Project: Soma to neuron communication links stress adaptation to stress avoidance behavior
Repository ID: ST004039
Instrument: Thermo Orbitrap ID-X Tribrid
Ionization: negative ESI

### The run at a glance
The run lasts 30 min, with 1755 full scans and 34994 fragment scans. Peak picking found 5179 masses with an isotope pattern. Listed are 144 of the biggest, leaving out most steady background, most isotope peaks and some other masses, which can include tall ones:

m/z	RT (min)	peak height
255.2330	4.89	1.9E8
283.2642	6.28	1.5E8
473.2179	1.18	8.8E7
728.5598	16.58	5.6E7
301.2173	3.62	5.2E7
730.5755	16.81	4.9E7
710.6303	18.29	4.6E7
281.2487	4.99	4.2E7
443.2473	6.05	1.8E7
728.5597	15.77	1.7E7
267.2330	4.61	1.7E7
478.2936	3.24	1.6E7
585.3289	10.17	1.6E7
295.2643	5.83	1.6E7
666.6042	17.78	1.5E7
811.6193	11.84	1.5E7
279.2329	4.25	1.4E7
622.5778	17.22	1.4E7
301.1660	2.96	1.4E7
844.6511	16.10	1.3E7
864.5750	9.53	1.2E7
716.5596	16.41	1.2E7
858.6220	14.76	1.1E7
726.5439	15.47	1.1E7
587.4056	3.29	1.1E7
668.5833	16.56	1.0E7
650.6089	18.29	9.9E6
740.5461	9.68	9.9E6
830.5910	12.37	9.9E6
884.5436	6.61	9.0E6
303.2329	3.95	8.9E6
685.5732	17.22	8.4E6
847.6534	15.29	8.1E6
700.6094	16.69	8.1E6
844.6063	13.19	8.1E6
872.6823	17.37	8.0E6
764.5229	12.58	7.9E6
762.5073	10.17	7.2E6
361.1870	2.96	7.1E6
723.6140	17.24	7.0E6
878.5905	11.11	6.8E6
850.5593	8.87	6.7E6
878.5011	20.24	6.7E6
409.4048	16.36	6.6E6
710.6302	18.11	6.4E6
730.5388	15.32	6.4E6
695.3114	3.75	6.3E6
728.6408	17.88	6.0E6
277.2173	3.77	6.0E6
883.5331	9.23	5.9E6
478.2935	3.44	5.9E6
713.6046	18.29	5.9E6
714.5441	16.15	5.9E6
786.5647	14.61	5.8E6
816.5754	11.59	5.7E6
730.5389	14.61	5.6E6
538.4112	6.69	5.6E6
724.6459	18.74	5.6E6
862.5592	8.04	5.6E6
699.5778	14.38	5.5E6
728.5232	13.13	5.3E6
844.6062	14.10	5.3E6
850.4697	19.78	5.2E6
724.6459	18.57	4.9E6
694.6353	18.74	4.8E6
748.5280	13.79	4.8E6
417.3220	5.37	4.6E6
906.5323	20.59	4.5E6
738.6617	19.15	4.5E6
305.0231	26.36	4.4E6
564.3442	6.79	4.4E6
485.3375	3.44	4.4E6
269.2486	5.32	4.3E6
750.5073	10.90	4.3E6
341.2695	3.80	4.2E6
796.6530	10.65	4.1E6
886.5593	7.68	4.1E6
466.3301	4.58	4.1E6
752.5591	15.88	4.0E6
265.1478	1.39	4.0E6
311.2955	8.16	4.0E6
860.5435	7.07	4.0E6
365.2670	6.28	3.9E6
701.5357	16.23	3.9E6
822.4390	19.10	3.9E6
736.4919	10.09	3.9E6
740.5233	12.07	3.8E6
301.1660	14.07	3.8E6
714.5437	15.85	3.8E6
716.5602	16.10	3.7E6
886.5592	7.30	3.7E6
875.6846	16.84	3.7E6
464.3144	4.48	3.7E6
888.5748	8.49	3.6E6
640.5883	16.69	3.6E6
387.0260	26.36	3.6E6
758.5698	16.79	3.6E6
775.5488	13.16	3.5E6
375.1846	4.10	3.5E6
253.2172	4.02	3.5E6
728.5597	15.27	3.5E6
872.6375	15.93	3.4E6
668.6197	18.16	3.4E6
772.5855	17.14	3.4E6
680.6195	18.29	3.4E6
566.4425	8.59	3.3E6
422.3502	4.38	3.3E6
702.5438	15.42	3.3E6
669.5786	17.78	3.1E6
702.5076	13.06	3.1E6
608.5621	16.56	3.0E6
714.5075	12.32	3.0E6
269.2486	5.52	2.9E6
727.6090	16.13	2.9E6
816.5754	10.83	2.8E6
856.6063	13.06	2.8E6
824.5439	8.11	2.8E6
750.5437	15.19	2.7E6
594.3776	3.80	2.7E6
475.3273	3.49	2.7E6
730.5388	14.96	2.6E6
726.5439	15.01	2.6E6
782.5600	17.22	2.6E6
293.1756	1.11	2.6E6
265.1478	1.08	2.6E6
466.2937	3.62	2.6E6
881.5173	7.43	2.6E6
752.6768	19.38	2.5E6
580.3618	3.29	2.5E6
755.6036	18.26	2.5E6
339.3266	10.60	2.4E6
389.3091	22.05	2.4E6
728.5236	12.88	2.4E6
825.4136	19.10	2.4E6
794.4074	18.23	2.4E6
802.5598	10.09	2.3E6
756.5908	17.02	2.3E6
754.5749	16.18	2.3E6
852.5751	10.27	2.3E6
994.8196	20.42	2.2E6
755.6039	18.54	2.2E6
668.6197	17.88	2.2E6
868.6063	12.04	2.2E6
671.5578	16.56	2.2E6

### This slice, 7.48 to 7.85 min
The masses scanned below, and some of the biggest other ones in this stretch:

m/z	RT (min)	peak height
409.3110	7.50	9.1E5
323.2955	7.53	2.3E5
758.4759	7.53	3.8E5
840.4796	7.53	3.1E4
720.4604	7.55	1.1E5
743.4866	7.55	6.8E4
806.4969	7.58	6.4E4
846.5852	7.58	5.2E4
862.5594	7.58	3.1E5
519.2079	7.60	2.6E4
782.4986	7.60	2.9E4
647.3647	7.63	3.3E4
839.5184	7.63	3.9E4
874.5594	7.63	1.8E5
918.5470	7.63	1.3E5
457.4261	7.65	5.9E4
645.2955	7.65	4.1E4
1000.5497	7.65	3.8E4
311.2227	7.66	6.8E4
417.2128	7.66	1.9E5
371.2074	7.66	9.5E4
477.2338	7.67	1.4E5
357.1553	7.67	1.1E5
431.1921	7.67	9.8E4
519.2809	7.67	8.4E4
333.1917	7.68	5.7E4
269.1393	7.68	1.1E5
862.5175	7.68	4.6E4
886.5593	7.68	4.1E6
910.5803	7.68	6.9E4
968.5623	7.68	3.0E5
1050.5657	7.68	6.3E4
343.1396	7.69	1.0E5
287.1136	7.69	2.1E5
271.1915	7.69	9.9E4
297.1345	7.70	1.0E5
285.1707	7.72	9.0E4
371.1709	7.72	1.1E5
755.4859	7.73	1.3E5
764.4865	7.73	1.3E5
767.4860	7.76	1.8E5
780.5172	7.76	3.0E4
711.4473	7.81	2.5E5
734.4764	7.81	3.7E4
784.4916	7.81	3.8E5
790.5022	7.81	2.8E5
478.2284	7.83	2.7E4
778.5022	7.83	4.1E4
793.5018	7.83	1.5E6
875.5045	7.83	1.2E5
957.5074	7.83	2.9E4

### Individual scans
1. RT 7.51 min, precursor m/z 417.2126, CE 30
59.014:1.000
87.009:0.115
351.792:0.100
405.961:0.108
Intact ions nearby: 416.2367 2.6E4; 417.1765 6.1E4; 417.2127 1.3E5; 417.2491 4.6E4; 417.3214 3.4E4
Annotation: Ion formula probably C20H33O9-. The spectrum may be mixed.
Peak formulas, by exact mass:
  87.009 = C3H3O3-
  59.014 = C2H3O2-

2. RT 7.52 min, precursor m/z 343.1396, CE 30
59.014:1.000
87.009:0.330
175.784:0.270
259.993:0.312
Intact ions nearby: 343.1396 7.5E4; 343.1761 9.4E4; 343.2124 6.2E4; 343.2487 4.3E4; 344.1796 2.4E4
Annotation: Ion formula probably C16H23O8-. The spectrum may be mixed.
Peak formulas, by exact mass:
  87.009 = C3H3O3-
  59.014 = C2H3O2-

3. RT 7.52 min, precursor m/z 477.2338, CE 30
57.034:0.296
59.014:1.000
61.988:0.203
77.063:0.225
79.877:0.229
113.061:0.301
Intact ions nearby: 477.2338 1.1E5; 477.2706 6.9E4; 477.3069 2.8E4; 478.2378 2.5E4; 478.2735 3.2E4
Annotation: Ion formula probably C22H37O11-. The spectrum may be mixed.
Peak formulas, by exact mass:
  113.061 = C6H9O2-
  59.014 = C2H3O2-
  57.034 = C3H5O-

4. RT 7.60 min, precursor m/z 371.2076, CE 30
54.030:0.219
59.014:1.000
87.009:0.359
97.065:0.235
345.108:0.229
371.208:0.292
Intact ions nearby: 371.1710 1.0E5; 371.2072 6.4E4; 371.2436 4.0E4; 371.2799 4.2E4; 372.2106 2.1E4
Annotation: Ion formula probably C19H31O7-. The spectrum may be mixed.
Peak formulas, by exact mass:
  371.208 = C19H31O7- precursor
  97.065 = C6H9O-
  87.009 = C3H3O3-
  59.014 = C2H3O2-

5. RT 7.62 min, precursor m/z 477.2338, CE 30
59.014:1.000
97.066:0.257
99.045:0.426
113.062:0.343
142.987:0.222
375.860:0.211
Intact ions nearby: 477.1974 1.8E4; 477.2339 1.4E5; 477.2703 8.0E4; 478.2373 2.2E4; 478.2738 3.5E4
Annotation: Ion formula probably C22H37O11-.
Peak formulas, by exact mass:
  113.062 = C6H9O2-
  99.045 = C5H7O2-
  97.066 = C6H9O-
  59.014 = C2H3O2-

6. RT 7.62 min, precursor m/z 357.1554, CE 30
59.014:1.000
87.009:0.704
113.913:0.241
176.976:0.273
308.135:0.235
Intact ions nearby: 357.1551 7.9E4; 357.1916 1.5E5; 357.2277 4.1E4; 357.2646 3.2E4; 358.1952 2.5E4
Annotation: Ion formula probably C17H25O8-. The spectrum may be mixed.
Peak formulas, by exact mass:
  87.009 = C3H3O3-
  59.014 = C2H3O2-

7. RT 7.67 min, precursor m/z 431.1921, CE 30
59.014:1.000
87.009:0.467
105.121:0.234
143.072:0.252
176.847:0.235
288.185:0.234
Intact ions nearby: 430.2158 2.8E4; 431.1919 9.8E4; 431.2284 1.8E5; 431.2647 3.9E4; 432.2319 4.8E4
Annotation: Composition C20H31O10-; not identified further. A better scan would help confirm this. The spectrum may be mixed.
Peak formulas, by exact mass:
  143.072 = C7H11O3-
  87.009 = C3H3O3-
  59.014 = C2H3O2-

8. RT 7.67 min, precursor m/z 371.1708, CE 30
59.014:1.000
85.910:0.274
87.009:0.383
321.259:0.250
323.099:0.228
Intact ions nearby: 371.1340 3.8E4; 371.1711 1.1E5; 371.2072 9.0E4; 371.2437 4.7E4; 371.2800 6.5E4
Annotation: Ion formula probably C18H27O8-. The spectrum may be mixed.
Peak formulas, by exact mass:
  87.009 = C3H3O3-
  59.014 = C2H3O2-

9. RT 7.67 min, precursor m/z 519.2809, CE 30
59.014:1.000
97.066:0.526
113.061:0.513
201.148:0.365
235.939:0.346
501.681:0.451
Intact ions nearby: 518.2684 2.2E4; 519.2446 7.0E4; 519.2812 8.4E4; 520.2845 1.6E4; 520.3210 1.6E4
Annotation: Ion formula probably C25H43O11-. This ion alone may not settle the call. The spectrum may be mixed.
Peak formulas, by exact mass:
  113.061 = C6H9O2-
  97.066 = C6H9O-
  59.014 = C2H3O2-

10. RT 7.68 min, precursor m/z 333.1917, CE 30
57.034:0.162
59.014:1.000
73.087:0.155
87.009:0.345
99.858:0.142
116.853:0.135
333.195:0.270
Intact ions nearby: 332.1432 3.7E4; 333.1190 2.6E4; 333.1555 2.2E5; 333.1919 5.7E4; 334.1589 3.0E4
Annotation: Ion formula probably C16H29O7-. A better scan would help confirm this. The spectrum may be mixed.
Peak formulas, by exact mass:
  333.195 = C16H29O7- precursor
  87.009 = C3H3O3-
  59.014 = C2H3O2-
  57.034 = C3H5O-

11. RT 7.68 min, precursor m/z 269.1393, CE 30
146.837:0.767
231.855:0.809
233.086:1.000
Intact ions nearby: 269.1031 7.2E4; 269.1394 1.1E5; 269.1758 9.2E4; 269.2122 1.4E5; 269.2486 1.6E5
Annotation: Composition C14H21O5-; not identified further. A better scan would help confirm this. The spectrum may be mixed.

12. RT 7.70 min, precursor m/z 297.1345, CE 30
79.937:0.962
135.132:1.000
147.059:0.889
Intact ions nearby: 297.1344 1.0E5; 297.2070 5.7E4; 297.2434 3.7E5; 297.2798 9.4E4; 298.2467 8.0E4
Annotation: Composition C15H21O6-; not identified further. A better scan would help confirm this. The spectrum may be mixed.

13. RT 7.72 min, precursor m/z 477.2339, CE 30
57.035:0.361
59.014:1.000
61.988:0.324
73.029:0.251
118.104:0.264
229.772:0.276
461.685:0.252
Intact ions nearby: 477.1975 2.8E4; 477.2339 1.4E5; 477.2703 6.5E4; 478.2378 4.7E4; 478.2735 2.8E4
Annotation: Composition C22H37O11-; not identified further. A better scan would help confirm this.
Peak formulas, by exact mass:
  73.029 = C3H5O2-
  59.014 = C2H3O2-
  57.035 = C3H5O-

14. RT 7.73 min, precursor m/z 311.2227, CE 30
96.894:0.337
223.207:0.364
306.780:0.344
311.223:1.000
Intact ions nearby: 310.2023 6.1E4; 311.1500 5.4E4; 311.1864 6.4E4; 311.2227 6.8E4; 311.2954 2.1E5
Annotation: Ion formula probably C18H31O4-. A better scan would help confirm this. The spectrum may be mixed.

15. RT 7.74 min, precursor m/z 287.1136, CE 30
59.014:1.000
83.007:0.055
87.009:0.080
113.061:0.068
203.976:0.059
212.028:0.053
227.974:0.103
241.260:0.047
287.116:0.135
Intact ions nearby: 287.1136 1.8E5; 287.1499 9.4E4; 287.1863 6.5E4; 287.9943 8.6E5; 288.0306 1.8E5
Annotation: Ion formula probably C13H19O7-. The spectrum may be mixed.
Peak formulas, by exact mass:
  287.116 = C13H19O7- precursor
  113.061 = C6H9O2-
  87.009 = C3H3O3-
  59.014 = C2H3O2-

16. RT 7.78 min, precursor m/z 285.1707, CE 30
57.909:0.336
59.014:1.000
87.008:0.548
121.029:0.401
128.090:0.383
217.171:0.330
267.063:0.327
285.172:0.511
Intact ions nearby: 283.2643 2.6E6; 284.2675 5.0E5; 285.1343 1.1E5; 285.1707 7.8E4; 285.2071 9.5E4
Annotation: Ion formula probably C15H25O5-. The spectrum may be mixed.
Peak formulas, by exact mass:
  285.172 = C15H25O5- precursor
  121.029 = C7H5O2-
  87.008 = C3H3O3-
  59.014 = C2H3O2-

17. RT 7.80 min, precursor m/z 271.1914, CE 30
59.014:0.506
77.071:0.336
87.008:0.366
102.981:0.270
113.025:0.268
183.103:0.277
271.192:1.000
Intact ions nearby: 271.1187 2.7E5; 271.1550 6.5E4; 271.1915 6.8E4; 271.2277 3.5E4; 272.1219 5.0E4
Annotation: Ion formula probably C15H27O4-. The spectrum may be mixed.
Peak formulas, by exact mass:
  271.192 = C15H27O4- precursor
  183.103 = C10H15O3- (loss of C5H12O)
  113.025 = C5H5O3-
  87.008 = C3H3O3-
  59.014 = C2H3O2-

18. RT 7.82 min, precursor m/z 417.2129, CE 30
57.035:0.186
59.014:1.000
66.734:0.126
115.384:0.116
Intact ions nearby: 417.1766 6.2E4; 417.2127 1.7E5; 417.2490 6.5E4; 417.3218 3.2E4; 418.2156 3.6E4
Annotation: Ion formula probably C20H33O9-. The spectrum may be mixed.
Peak formulas, by exact mass:
  59.014 = C2H3O2-
  57.035 = C3H5O-

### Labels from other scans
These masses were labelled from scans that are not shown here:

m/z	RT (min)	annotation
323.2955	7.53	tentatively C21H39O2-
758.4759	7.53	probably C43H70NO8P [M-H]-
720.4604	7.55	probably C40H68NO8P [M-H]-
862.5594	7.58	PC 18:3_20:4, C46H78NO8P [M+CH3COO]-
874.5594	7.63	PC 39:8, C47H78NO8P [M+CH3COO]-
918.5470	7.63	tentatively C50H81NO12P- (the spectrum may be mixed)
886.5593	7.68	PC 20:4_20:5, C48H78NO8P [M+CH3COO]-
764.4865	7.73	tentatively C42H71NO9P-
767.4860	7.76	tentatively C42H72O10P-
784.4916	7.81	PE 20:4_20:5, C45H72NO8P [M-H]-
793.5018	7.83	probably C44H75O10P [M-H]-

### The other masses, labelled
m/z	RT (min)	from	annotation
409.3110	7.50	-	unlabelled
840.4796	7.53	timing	probably [M-H+CH3COONa]- of the molecule that gives 758.4759 (C43H70NO8P)
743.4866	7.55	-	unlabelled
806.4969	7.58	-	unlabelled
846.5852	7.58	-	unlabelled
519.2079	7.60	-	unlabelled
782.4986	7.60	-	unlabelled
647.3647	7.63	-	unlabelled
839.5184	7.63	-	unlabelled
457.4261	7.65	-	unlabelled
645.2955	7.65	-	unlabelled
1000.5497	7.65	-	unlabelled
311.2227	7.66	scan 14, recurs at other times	tentatively C18H31O4- (the spectrum may be mixed) (perhaps background, or a peak's tail)
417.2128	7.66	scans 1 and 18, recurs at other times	tentatively C20H33O9- (the spectrum may be mixed) (perhaps background, or a peak's tail)
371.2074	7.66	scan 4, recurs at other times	tentatively C19H31O7- (the spectrum may be mixed) (perhaps background, or a peak's tail)
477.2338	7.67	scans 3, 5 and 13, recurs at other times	tentatively C22H37O11- (the spectrum may be mixed) (perhaps background, or a peak's tail)
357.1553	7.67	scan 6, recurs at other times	tentatively C17H25O8- (the spectrum may be mixed) (perhaps background, or a peak's tail)
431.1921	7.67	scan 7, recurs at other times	probably C20H31O10- (the spectrum may be mixed) (perhaps background, or a peak's tail)
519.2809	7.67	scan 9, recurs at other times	tentatively C25H43O11- (the spectrum may be mixed) (perhaps background, or a peak's tail)
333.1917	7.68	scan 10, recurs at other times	tentatively C16H29O7- (the spectrum may be mixed) (perhaps background, or a peak's tail)
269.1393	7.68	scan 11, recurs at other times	probably C14H21O5- (the spectrum may be mixed) (perhaps background, or a peak's tail)
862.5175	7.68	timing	probably [M+Cl]- of the molecule that gives 886.5593 (PC 20:4_20:5)
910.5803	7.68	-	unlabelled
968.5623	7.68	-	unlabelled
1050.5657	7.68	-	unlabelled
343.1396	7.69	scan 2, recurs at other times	tentatively C16H23O8- (the spectrum may be mixed) (perhaps background, or a peak's tail)
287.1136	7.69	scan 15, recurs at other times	tentatively C13H19O7- (the spectrum may be mixed) (perhaps background, or a peak's tail)
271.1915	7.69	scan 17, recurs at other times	tentatively C15H27O4- (the spectrum may be mixed) (perhaps background, or a peak's tail)
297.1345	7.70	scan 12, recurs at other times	probably C15H21O6- (the spectrum may be mixed) (perhaps background, or a peak's tail)
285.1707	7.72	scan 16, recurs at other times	tentatively C15H25O5- (the spectrum may be mixed) (perhaps background, or a peak's tail)
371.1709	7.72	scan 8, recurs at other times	tentatively C18H27O8- (the spectrum may be mixed) (perhaps background, or a peak's tail)
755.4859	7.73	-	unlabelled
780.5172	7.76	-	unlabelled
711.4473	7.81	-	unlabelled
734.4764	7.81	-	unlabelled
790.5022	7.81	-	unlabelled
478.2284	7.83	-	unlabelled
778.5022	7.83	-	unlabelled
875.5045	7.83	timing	probably [M-H+CH3COONa]- of the molecule that gives 793.5018 (C44H75O10P)
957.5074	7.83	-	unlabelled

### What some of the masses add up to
- At 7.53 min, 2 masses probably come from one molecule, C43H70NO8P: 758.4759 [M-H]- and 840.4796 [M-H+CH3COONa]-.
- At 7.68 min, 2 masses probably come from one molecule, PC 20:4_20:5 (C48H78NO8P): 886.5593 [M+CH3COO]- and 862.5175 [M+Cl]-.
- At 7.83 min, 2 masses probably come from one molecule, C44H75O10P: 793.5018 [M-H]- and 875.5045 [M-H+CH3COONa]-.